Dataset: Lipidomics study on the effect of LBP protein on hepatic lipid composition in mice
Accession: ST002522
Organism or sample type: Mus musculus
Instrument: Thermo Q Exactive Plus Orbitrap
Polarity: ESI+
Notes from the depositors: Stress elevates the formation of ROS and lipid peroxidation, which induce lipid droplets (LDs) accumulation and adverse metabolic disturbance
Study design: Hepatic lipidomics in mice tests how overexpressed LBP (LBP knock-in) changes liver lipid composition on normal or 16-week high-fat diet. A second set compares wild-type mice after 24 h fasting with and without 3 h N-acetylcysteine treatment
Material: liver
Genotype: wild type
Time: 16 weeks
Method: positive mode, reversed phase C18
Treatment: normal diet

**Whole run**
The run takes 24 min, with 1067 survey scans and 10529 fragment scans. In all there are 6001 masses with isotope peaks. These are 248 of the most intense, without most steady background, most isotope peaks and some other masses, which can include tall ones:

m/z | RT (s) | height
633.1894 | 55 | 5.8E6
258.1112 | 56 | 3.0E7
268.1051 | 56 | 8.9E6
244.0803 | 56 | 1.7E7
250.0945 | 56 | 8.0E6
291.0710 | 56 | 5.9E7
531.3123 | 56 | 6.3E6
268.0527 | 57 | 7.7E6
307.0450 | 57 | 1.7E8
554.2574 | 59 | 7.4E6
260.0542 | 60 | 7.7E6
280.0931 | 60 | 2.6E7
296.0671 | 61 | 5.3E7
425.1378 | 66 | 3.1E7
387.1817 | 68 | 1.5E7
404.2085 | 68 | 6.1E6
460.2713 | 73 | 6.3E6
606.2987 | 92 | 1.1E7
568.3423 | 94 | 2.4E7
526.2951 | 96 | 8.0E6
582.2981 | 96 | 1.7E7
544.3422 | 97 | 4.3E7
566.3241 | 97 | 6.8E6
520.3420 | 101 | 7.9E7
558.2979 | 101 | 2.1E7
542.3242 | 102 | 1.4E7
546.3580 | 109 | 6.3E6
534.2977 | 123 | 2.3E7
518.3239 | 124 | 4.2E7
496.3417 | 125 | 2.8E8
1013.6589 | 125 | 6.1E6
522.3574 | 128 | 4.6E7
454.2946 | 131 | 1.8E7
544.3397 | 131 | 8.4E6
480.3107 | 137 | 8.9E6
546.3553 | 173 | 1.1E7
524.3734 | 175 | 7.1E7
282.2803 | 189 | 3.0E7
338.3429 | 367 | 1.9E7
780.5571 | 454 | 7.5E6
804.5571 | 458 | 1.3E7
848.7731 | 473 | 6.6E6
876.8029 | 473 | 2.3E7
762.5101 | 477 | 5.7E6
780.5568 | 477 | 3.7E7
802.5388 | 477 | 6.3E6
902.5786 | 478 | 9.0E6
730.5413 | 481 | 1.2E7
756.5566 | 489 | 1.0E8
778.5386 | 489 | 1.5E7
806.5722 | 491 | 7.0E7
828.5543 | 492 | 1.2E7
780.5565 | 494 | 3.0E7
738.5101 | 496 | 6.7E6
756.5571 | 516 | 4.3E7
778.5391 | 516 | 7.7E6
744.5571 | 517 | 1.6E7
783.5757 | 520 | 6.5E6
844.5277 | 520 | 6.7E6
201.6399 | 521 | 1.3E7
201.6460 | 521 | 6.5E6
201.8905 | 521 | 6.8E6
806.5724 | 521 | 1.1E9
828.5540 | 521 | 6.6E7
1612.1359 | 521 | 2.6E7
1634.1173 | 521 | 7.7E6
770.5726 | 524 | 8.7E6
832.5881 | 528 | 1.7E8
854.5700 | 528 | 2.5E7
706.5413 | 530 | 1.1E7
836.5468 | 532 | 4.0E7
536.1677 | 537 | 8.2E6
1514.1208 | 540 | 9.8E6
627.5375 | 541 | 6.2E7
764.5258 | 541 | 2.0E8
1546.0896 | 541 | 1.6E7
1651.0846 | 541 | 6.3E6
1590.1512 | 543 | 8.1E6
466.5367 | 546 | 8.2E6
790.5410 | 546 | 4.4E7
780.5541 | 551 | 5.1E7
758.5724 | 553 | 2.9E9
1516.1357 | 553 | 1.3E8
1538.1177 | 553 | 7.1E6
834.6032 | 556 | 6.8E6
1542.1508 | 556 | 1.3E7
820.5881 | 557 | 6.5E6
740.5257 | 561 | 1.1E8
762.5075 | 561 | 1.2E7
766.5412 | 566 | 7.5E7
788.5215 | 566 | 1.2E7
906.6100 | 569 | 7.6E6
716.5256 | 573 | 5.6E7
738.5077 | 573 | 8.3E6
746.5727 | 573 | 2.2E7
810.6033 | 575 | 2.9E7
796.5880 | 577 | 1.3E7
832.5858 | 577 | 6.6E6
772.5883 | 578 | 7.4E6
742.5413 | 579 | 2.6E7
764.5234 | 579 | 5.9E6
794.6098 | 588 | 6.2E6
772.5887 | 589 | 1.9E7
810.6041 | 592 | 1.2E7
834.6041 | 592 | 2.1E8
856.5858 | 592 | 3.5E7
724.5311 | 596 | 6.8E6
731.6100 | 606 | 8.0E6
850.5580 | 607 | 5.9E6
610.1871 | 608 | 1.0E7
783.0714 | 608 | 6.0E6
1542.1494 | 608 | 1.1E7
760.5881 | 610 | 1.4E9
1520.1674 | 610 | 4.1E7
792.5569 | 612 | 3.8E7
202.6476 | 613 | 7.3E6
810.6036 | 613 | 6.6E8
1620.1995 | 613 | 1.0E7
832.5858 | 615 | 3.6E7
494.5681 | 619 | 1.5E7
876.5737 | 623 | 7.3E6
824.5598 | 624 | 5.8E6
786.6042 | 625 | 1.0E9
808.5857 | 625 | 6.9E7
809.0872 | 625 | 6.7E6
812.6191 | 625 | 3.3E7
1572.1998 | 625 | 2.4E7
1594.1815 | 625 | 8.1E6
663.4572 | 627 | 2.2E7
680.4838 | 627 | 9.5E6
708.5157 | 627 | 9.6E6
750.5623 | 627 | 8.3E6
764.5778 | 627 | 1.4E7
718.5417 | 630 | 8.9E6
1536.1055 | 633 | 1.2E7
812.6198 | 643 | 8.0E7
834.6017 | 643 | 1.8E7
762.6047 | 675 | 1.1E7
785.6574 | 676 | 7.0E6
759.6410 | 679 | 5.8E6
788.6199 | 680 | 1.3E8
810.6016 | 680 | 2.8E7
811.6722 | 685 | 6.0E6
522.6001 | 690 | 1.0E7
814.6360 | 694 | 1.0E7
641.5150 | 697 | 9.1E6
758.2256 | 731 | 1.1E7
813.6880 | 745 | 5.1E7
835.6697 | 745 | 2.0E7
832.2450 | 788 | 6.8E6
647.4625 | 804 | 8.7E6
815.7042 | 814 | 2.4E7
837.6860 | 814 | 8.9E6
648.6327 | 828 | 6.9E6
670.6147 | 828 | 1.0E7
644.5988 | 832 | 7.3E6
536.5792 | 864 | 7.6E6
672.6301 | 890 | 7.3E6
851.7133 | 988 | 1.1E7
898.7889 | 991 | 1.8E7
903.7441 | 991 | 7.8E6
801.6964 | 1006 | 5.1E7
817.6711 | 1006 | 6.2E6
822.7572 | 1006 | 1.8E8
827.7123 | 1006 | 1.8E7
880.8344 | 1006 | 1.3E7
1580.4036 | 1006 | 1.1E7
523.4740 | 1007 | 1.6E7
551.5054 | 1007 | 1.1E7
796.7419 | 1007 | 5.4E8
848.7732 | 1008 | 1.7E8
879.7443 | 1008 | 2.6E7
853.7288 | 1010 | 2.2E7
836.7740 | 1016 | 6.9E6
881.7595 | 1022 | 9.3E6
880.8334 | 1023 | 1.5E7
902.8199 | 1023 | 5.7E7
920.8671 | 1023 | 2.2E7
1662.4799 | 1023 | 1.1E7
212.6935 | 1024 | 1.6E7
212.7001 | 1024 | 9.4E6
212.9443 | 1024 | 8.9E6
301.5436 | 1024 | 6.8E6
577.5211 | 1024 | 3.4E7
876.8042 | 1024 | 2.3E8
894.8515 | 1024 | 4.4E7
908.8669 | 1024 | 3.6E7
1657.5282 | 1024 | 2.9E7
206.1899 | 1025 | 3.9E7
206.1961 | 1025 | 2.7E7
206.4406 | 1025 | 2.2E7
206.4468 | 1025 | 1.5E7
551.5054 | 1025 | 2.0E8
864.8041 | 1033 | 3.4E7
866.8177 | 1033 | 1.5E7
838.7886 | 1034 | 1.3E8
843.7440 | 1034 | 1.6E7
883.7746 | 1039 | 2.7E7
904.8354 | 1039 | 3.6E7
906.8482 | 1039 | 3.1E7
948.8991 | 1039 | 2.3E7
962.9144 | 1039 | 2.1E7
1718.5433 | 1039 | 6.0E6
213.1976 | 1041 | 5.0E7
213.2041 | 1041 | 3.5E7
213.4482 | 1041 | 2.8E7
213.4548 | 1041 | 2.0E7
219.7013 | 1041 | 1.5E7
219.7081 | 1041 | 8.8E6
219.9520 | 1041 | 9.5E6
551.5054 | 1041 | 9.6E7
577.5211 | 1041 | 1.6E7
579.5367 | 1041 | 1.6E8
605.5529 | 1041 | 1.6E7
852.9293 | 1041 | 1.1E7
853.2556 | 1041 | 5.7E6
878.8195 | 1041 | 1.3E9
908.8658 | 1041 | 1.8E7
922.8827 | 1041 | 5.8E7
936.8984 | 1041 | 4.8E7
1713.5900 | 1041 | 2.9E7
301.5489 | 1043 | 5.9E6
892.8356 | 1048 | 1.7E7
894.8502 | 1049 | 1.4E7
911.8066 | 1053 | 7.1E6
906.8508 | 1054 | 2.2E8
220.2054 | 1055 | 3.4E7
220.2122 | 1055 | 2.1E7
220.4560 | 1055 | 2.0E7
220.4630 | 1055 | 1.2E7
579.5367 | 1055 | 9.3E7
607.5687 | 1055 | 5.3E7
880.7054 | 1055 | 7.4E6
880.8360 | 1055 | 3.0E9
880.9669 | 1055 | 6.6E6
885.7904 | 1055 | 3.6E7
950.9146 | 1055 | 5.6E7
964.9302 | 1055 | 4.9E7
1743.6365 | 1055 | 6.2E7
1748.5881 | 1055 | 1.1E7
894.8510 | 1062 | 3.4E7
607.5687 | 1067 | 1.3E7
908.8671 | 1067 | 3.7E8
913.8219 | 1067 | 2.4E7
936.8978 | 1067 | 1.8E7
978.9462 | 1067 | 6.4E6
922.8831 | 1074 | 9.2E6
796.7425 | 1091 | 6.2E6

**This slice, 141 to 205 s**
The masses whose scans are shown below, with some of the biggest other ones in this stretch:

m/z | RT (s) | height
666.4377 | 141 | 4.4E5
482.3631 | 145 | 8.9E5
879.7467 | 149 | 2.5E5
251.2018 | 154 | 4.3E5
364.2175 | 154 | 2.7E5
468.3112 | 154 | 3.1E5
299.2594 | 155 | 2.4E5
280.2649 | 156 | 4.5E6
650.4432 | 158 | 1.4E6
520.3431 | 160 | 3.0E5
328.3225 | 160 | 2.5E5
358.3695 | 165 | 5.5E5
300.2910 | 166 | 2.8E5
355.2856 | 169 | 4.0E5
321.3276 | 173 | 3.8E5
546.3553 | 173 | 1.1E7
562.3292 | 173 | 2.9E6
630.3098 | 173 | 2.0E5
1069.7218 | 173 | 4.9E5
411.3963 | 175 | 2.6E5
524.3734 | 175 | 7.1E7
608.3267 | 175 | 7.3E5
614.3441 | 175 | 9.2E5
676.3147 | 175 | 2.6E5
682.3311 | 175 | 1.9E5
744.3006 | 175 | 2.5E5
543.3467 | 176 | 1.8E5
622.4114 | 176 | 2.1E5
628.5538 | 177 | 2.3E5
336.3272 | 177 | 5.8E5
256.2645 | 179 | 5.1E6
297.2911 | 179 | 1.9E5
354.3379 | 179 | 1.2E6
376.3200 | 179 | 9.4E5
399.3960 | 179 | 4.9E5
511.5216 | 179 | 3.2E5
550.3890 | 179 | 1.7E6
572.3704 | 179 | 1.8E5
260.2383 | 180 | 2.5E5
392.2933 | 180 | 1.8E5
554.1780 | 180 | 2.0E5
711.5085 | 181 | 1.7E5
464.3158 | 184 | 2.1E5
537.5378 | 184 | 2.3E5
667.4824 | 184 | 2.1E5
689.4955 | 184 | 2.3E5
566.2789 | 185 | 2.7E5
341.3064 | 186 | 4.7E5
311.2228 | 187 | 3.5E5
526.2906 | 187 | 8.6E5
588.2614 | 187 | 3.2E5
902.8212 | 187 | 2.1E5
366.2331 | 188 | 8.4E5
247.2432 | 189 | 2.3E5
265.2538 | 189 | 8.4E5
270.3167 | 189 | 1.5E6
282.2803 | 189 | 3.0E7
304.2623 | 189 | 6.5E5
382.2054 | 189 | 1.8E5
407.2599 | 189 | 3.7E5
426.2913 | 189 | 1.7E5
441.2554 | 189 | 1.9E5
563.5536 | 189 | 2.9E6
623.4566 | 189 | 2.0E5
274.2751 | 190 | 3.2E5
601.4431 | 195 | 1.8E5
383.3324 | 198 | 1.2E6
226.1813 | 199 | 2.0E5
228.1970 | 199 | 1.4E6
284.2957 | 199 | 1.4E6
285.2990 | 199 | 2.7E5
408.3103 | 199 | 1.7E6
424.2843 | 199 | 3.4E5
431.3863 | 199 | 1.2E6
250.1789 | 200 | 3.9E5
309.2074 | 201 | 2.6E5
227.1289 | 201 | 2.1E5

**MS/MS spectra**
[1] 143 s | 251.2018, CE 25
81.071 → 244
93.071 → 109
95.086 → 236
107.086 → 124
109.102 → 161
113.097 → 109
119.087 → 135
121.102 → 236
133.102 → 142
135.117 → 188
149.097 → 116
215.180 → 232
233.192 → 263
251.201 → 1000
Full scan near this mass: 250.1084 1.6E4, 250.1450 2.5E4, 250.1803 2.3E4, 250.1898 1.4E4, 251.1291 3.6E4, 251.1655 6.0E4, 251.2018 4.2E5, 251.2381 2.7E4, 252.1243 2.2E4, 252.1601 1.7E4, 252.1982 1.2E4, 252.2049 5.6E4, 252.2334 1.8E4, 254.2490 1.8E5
C16H26O2, [M+H]+: Sclareolide or an isomer (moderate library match). CC1(C)CCCC2(C)C1CCC1(C)OC(=O)CC12. (Organoheterocyclic compounds > Naphthofurans).
Peak assignments: 251.201: precursor | 233.192: C16H25O+ (H2O lost) | 149.097: C10H13O+ | 135.117: C10H15+ | 133.102: C10H13+ | 121.102: C9H13+ | 119.087: C9H11+ | 109.102: C8H13+ | 107.086: C8H11+ | 95.086: C7H11+ | 93.071: C7H9+ | 81.071: C6H9+

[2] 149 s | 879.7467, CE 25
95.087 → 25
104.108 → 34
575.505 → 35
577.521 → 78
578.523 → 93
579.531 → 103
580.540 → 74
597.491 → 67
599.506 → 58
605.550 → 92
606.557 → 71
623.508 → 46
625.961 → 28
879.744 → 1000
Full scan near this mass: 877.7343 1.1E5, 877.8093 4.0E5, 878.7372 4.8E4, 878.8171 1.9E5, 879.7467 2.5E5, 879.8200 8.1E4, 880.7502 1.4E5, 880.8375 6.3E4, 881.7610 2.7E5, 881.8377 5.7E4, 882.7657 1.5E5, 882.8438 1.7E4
The ion is C55H100NaO6+. This scan alone may not settle the call.

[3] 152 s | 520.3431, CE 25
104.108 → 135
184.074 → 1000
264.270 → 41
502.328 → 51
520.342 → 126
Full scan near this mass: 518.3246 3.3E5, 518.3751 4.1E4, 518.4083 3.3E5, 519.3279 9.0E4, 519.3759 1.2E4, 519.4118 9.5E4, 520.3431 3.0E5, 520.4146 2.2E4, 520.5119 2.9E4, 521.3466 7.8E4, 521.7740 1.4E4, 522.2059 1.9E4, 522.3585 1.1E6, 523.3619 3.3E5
[M+H]+ of LPC 18:2, C26H50NO7P (rule-based lipid annotation).
Peak assignments: 520.342: precursor | 184.074: C5H15NO4P+ | 104.108: C5H14NO+

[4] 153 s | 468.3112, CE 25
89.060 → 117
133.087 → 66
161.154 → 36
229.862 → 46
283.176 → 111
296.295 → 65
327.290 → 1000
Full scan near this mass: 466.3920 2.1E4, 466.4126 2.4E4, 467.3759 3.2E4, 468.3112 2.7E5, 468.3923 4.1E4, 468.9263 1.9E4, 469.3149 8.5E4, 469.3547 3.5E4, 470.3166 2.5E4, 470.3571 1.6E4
lysophosphatidylethanolamine; LPE 17:0; C22H46NO7P; [M+H]+.
Peak assignments: 133.087: C6H13O3+ | 89.060: C4H9O2+

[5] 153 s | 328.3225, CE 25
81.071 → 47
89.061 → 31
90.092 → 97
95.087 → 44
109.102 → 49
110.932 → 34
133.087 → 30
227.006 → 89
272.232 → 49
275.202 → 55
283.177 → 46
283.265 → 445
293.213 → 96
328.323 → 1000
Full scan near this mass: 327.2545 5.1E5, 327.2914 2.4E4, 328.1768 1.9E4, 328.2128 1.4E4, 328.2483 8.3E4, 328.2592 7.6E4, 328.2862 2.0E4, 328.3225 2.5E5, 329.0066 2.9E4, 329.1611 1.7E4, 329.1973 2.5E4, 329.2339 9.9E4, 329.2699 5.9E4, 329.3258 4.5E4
The ion is C20H42NO2+.
Possible structures for C20H41NO2 [M+H]+ (probability): 2-(dimethylamino)ethyl hexadecanoate, CCCCCCCCCCCCCCCC(=O)OCCN(C)C, p=0.25 | 1-(dimethylamino)ethyl hexadecanoate, CCCCCCCCCCCCCCCC(=O)OC(C)N(C)C, p=0.07 | N-ethyl-N-(2-hydroxyethyl)hexadecanamide, CCCCCCCCCCCCCCCC(=O)N(CC)CCO, p=0.06 | none of these, p=0.62
Peak assignments: 328.323: precursor | 283.265: C18H35O2+ (C2H7N lost) | 109.102: C8H13+ | 95.087: C7H11+ | 90.092: C4H12NO+ | 81.071: C6H9+

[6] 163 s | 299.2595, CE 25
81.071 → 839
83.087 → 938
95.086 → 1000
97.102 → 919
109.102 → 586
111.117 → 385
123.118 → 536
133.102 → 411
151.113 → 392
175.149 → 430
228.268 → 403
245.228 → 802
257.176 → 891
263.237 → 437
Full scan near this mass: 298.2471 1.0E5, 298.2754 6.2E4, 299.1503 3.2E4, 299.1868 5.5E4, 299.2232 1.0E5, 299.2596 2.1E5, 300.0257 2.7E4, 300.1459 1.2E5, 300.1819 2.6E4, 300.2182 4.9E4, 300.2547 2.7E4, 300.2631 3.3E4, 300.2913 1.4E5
The ion is C18H35O3+.
Peak assignments: 245.228: C18H29+ (3 H2O lost) | 151.113: C10H15O+ | 133.102: C10H13+ | 123.118: C9H15+ | 111.117: C8H15+ | 109.102: C8H13+ | 97.102: C7H13+ | 95.086: C7H11+ | 83.087: C6H11+ | 81.071: C6H9+

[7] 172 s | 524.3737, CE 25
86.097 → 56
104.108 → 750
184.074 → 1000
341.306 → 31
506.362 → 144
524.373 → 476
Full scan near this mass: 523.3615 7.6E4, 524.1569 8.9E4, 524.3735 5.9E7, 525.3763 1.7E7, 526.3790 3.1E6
[M+H]+ of LPC 18:0, C26H54NO7P (rule-based lipid annotation).
Peak assignments: 524.373: precursor | 184.074: C5H15NO4P+ | 104.108: C5H14NO+ | 86.097: C5H12N+

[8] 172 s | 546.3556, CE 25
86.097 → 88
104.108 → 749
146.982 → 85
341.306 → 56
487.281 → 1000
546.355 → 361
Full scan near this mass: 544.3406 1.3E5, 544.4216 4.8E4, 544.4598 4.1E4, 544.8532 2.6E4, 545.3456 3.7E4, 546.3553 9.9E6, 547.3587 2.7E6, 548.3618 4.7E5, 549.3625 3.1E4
Elutes with scan 7, and the two masses fit one molecule, C26H54NO7P, as [M+H]+ there and [M+Na]+ here. LPC 18:0, C26H54NO7P, [M+Na]+ (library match).
Peak assignments: 546.355: precursor | 146.982: C2H5NaO4P+ | 104.108: C5H14NO+

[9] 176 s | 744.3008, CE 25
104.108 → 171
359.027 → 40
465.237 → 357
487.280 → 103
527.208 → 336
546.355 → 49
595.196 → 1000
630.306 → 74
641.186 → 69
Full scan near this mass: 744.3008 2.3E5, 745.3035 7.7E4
Small ions: 104.108 C5H14NO+. Formula candidates: C36H46N3O14+, score 0.09. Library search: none.

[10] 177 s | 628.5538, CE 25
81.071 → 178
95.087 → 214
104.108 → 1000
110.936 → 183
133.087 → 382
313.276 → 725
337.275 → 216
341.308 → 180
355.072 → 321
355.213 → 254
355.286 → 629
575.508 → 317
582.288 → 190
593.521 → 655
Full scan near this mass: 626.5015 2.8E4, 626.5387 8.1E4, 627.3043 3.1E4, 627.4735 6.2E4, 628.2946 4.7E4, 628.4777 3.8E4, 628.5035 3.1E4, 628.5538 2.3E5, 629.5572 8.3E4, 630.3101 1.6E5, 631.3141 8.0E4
The ion is C37H74NO6+. Likely class: Glycerolipids.
Peak assignments: 575.508: C37H67O4+ (2 H2O + NH3 lost) | 355.286: C21H39O4+ | 341.308: C21H41O3+ | 337.275: C21H37O3+ | 313.276: C19H37O3+ | 95.087: C7H11+ | 81.071: C6H9+

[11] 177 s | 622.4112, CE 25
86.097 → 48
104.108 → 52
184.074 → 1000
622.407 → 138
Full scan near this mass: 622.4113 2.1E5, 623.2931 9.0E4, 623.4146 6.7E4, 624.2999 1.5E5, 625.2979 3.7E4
Likely formula C31H61NO9P ([M]+, ion C31H61NO9P+).
Peak assignments: 622.407: precursor | 184.074: C5H15NO4P+ | 104.108: C5H14NO+ | 86.097: C5H12N+

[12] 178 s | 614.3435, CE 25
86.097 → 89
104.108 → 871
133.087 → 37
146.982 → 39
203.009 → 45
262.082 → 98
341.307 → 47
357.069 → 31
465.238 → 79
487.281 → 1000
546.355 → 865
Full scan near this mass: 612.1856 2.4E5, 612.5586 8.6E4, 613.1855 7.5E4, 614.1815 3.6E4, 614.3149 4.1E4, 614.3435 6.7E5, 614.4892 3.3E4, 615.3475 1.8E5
Small ions: 104.108 C5H14NO+, 86.097 C5H12N+. Formula candidates: C28H53KN3O9+, score 0.08. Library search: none.

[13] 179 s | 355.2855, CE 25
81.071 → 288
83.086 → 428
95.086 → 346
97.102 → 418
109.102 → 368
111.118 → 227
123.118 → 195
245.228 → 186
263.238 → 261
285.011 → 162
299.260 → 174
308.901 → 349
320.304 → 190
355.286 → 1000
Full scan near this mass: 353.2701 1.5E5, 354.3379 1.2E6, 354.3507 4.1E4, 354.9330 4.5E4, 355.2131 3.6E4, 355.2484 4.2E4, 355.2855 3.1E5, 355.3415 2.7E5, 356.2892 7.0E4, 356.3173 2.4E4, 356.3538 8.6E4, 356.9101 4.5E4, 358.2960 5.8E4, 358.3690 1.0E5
The ion is C21H39O4+. May be an in-source fragment.
Peak assignments: 355.286: precursor | 299.260: C18H35O3+ (C3H4O lost) | 245.228: C18H29+ | 123.118: C9H15+ | 111.118: C8H15+ | 109.102: C8H13+ | 97.102: C7H13+ | 95.086: C7H11+ | 83.086: C6H11+ | 81.071: C6H9+

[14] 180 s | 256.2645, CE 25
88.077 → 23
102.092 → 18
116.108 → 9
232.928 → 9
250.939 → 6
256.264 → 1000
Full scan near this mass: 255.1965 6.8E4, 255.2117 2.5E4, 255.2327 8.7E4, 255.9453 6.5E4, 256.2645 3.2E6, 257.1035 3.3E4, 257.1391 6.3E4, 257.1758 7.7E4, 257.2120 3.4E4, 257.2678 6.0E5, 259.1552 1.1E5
The ion is C16H34NO+. Likely class: Fatty Acyls.
Peak assignments: 256.264: precursor | 116.108: C6H14NO+ | 102.092: C5H12NO+ | 88.077: C4H10NO+

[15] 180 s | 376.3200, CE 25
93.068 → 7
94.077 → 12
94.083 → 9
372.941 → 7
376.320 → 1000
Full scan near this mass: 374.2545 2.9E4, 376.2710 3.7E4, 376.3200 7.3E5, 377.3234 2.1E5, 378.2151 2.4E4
The ion is C22H43NNaO2+. Another ion of the same compound would help confirm this.

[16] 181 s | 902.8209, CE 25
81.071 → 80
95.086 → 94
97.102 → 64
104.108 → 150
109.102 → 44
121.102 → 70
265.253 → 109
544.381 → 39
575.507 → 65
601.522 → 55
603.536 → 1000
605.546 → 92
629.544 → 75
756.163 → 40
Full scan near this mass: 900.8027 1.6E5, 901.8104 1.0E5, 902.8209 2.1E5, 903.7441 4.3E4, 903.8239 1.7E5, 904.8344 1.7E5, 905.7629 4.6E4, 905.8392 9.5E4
The ion is C57H108NO6+. This scan alone may not settle the call.

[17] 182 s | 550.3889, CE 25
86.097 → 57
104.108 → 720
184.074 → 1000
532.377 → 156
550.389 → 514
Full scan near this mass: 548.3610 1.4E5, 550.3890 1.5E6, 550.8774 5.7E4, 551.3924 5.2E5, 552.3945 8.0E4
lysophosphatidylcholine; LPC 20:1; C28H56NO7P; [M+H]+.
Peak assignments: 550.389: precursor | 184.074: C5H15NO4P+ | 104.108: C5H14NO+ | 86.097: C5H12N+

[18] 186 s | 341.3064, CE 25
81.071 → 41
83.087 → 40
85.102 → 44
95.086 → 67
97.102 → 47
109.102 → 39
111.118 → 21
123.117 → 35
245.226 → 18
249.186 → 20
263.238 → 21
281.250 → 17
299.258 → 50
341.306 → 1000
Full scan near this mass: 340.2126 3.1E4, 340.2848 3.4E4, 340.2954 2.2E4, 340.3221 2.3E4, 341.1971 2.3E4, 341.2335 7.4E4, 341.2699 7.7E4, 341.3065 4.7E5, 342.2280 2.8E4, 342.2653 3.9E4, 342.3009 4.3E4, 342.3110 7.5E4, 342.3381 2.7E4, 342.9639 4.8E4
Likely formula C21H40O3 ([M+H]+, ion C21H41O3+).
Peak assignments: 341.306: precursor | 281.250: C18H33O2+ (C3H8O lost) | 123.117: C9H15+ | 111.118: C8H15+ | 109.102: C8H13+ | 97.102: C7H13+ | 95.086: C7H11+ | 85.102: C6H13+ | 83.087: C6H11+ | 81.071: C6H9+

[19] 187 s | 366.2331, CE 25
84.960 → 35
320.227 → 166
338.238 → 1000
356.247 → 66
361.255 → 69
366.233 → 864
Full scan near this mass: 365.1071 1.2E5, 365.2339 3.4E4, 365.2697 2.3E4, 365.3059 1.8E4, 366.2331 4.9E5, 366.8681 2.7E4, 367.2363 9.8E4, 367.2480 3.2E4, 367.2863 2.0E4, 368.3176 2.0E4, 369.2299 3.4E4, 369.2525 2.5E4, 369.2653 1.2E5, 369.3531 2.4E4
Formula candidates: C19H33N3O2P+, score 0.35. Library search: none.

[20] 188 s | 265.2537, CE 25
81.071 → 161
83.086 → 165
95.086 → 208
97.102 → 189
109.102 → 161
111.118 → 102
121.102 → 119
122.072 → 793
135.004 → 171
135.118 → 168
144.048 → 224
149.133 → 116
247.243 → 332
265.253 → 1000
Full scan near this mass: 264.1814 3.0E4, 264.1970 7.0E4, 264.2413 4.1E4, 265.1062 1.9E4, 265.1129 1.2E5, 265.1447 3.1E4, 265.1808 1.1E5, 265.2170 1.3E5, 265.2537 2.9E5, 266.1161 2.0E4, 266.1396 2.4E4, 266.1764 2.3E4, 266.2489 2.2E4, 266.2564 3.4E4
Small ions: 135.118 C10H15+, 121.102 C9H13+, 111.118 C8H15+, 109.102 C8H13+, 97.102 C7H13+, 95.086 C7H11+, 83.086 C6H11+, 81.071 C6H9+. No formula scored well. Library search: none. The spectrum may be mixed.

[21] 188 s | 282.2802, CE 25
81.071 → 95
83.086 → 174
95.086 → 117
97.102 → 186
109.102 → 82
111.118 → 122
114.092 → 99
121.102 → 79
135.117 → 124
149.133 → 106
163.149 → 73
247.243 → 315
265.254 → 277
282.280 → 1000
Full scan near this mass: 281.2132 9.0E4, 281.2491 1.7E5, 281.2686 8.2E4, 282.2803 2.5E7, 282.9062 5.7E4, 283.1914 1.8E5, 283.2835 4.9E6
The ion is C18H36NO+. Likely class: Fatty Acyls.
Peak assignments: 282.280: precursor | 149.133: C11H17+ | 135.117: C10H15+ | 121.102: C9H13+ | 114.092: C6H12NO+ | 111.118: C8H15+ | 109.102: C8H13+ | 97.102: C7H13+ | 95.086: C7H11+ | 83.086: C6H11+ | 81.071: C6H9+

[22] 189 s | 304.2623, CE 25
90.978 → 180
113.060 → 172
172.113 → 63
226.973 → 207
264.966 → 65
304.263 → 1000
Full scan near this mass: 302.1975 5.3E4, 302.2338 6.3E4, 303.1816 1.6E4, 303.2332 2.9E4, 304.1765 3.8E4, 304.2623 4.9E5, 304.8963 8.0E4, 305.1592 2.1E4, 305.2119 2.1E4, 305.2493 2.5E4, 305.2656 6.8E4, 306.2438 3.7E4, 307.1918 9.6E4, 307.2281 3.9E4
Appears at about the same time as scan 21, and the two masses fit one molecule, C18H35NO, as [M+H]+ there and [M+Na]+ here. The ion is then C18H35NNaO+.

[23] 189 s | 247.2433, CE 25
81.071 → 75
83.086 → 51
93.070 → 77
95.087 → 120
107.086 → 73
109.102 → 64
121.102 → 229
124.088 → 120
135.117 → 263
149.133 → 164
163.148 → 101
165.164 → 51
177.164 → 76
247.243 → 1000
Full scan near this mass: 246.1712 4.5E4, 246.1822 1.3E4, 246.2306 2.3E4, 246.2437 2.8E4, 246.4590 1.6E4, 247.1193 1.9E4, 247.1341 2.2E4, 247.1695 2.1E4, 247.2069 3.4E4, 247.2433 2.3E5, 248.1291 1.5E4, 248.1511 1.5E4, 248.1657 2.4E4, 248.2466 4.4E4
The ion is C18H31+. May be an in-source fragment.
Peak assignments: 247.243: precursor | 149.133: C11H17+ (C7H14 lost) | 135.117: C10H15+ | 121.102: C9H13+ | 109.102: C8H13+ | 107.086: C8H11+ | 95.087: C7H11+ | 93.070: C7H9+ | 83.086: C6H11+ | 81.071: C6H9+

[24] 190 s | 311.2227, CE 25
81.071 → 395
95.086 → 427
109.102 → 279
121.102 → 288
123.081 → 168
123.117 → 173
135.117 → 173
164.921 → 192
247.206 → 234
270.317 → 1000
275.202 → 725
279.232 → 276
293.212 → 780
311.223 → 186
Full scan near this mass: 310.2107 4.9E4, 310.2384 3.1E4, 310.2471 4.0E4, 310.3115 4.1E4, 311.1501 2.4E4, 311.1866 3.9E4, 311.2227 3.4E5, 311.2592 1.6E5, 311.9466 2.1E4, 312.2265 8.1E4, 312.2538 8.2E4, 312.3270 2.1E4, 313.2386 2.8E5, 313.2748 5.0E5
The ion is C18H31O4+.
Peak assignments: 311.223: precursor | 135.117: C10H15+ | 123.117: C9H15+ | 123.081: C8H11O+ | 121.102: C9H13+ | 109.102: C8H13+ | 95.086: C7H11+ | 81.071: C6H9+

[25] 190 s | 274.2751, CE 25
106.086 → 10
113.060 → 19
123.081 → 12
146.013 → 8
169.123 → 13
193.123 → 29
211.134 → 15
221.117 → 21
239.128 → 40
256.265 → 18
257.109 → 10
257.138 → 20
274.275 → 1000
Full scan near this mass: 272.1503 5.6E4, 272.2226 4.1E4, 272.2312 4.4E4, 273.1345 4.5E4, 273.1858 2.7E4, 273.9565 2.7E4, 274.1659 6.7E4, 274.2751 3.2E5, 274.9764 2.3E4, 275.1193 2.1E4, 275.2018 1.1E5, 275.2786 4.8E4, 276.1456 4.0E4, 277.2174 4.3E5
Best ion formula, uncertain: C16H36NO2+.

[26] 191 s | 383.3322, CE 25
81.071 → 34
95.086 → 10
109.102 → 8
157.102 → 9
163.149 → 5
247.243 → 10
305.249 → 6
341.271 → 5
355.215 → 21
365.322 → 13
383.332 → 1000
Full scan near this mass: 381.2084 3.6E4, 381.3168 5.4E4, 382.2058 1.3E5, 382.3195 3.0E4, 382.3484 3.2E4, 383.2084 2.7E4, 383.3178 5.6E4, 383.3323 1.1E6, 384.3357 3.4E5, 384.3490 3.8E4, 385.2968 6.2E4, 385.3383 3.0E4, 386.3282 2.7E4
Best ion formula, uncertain: C27H43O+. Likely class: Steroids and steroid derivatives. This scan alone may not settle the call.
Possible structures for C27H42O [M+H]+ (probability): 3,5-cholestadien-7-one, CC(C)CCCC(C)C1CCC2C3C(=O)C=C4C=CCCC4(C)C3CCC12C, p=0.30 | CC(C)CCCC(C)C1CCC2C3=CC=C4CC(=O)CCC4(C)C3CCC21C, p=0.08 | CC(C)CCCC(C)C1CCC2C3C(C=O)=C4C=CCCC4(C)C3CCC12C, p=0.07 | CC1=C(C#CC2=CCCC3(C)C2CCC3C(C)CCCC(C)C)CC(O)CC1, p=0.06 | none of these, p=0.49
Peak assignments: 383.332: precursor | 163.149: C12H19+ | 157.102: C12H13+ | 109.102: C8H13+ | 95.086: C7H11+ | 81.071: C6H9+

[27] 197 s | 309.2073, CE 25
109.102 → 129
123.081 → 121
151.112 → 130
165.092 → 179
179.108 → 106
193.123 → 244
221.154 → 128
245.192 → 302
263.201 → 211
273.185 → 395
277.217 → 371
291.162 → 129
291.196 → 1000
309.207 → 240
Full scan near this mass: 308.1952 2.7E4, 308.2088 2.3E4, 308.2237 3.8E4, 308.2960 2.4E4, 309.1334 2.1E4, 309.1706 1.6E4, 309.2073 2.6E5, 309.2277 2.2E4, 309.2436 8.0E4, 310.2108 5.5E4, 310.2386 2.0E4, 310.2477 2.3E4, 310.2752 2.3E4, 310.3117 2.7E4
The ion is C18H29O4+.

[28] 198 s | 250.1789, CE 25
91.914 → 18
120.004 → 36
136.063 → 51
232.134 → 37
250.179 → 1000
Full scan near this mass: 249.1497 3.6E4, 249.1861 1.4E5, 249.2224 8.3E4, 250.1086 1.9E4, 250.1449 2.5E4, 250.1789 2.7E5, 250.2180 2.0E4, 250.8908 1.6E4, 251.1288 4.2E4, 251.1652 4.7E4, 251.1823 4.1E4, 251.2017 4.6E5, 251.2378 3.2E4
The ion is C13H25NNaO2+. Another ion of the same compound would help confirm this.

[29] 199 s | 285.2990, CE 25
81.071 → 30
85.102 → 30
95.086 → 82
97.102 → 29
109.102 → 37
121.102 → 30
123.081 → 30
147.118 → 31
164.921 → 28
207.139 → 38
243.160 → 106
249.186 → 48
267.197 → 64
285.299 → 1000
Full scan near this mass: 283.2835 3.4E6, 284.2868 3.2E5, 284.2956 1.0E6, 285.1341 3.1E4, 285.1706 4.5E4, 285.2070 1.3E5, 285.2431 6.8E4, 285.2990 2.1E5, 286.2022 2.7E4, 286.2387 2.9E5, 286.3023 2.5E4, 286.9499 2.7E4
Small ions: 85.102 C6H13+, 81.071 C6H9+. No formula scored well. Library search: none. The spectrum may be mixed.

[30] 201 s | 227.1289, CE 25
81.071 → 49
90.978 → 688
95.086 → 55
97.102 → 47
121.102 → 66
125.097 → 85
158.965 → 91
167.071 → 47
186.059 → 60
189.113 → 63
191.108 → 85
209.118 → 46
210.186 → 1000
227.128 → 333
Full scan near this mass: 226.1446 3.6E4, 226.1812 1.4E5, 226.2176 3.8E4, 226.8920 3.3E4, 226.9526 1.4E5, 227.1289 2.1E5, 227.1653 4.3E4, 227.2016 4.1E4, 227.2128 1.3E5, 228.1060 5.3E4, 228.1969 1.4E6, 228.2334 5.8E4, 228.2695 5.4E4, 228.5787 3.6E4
Best ion formula, uncertain: C12H19O4+. May be an in-source fragment. Much of the strong signal is not assigned to this ion. The spectrum may be mixed.

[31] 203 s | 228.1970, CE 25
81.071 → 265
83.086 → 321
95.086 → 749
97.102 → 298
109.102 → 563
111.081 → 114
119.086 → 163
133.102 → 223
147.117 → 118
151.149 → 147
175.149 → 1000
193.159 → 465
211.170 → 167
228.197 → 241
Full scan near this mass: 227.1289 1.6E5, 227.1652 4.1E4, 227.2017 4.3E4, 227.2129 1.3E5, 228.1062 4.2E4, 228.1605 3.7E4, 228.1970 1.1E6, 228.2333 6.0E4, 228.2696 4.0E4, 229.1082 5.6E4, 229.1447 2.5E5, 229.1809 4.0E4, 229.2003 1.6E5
The ion is C13H26NO2+. Likely class: Fatty Acyls.
Peak assignments: 228.197: precursor | 193.159: C13H21O+ (H2O + NH3 lost) | 175.149: C13H19+ (2 H2O + NH3 lost) | 151.149: C11H19+ (C2H7NO2 lost) | 147.117: C11H15+ | 133.102: C10H13+ | 119.086: C9H11+ | 111.081: C7H11O+ | 109.102: C8H13+ | 97.102: C7H13+ | 95.086: C7H11+ | 83.086: C6H11+ | 81.071: C6H9+

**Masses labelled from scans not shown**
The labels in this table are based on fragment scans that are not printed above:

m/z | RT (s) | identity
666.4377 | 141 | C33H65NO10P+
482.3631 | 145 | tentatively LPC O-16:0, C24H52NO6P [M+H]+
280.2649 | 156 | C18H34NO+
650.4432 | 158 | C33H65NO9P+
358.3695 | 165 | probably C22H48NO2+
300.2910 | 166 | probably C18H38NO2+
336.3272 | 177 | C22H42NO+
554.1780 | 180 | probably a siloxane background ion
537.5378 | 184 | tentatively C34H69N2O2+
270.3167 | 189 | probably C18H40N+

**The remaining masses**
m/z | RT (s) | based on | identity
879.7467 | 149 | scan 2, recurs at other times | probably C55H100NaO6+ (perhaps background, or a peak's tail)
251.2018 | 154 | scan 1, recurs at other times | tentatively Sclareolide or an isomer, C16H26O2 [M+H]+ (perhaps background, or a peak's tail)
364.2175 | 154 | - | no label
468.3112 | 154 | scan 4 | LPE 17:0, C22H46NO7P [M+H]+
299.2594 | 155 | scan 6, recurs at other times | C18H35O3+ (perhaps background, or a peak's tail)
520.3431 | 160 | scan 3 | LPC 18:2, C26H50NO7P [M+H]+
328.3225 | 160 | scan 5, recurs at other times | C20H42NO2+ (perhaps background, or a peak's tail)
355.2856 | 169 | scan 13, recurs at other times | C21H39O4+ (perhaps background, or a peak's tail)
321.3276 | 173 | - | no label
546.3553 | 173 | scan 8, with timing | probably [M+Na]+ of the molecule that gives 524.3734 (LPC 18:0)
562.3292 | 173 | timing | probably [M+K]+ of the molecule that gives 524.3734 (LPC 18:0)
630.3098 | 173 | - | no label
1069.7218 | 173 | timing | probably [2M+Na]+ of the molecule that gives 524.3734 (LPC 18:0)
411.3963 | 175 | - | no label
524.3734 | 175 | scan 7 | LPC 18:0, C26H54NO7P [M+H]+
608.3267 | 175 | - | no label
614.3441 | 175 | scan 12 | no label
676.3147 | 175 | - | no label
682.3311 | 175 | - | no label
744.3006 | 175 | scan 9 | no label
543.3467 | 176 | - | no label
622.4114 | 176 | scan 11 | probably C31H61NO9P [M]+
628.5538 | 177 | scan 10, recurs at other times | C37H74NO6+ (perhaps background, or a peak's tail)
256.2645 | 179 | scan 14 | C16H34NO+
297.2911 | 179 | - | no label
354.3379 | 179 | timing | probably [M+H]+ of the molecule that gives 376.3200 (C22H43NO2)
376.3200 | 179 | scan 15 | probably C22H43NNaO2+, which with 354.3379 and 392.2933 fits [M+Na]+ of C22H43NO2
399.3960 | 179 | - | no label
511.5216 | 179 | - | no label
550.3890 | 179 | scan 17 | LPC 20:1, C28H56NO7P [M+H]+
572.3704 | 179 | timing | probably [M+Na]+ of the molecule that gives 550.3890 (LPC 20:1)
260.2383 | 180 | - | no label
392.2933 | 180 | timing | probably [M+K]+ of the molecule that gives 376.3200 (C22H43NO2)
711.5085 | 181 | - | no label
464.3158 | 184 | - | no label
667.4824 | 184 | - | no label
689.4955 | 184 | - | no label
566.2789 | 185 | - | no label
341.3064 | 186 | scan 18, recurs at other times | probably C21H40O3 [M+H]+ (perhaps background, or a peak's tail)
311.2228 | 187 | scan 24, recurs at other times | C18H31O4+ (perhaps background, or a peak's tail)
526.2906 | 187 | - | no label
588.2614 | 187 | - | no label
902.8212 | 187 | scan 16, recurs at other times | probably C57H108NO6+ (perhaps background, or a peak's tail)
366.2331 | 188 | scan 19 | no label
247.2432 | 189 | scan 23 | C18H31+
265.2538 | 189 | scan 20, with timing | probably [M+H-NH3]+ of the molecule that gives 282.2803 (C18H35NO)
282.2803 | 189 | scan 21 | C18H36NO+, which with 304.2623, 563.5536 and 265.2538 fits [M+H]+ of C18H35NO
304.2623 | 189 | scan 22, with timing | probably [M+Na]+ of the molecule that gives 282.2803 (C18H35NO)
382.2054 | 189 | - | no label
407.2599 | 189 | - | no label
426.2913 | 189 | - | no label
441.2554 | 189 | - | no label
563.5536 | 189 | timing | probably [2M+H]+ of the molecule that gives 282.2803 (C18H35NO)
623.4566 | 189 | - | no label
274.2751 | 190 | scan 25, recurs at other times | tentatively C16H36NO2+ (perhaps background, or a peak's tail)
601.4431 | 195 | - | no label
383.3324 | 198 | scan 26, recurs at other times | tentatively C27H43O+ (perhaps background, or a peak's tail)
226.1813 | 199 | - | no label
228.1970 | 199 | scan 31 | C13H26NO2+
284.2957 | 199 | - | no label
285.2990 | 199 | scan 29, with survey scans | probably an isotope peak of 284.2957
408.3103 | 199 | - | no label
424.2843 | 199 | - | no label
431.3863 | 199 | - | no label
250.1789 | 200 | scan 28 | probably C13H25NNaO2+
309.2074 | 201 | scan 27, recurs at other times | probably C18H29O4+ (perhaps background, or a peak's tail)
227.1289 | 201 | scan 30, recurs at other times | tentatively C12H19O4+ (the spectrum may be mixed) (perhaps background, or a peak's tail)

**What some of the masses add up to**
- At 175 s, 4 masses probably come from one molecule, LPC 18:0 (C26H54NO7P): 524.3734 [M+H]+, 546.3553 [M+Na]+, 562.3292 [M+K]+ and 1069.7218 [2M+Na]+.
- At 179 s, 2 masses probably come from one molecule, LPC 20:1 (C28H56NO7P): 550.3890 [M+H]+ and 572.3704 [M+Na]+.
- At 179 s, 3 masses probably come from one molecule, C22H43NO2: 376.3200 [M+Na]+, 354.3379 [M+H]+ and 392.2933 [M+K]+.
- At 189 s, 4 masses probably come from one molecule, C18H35NO: 282.2803 [M+H]+, 304.2623 [M+Na]+, 563.5536 [2M+H]+ and 265.2538 [M+H-NH3]+.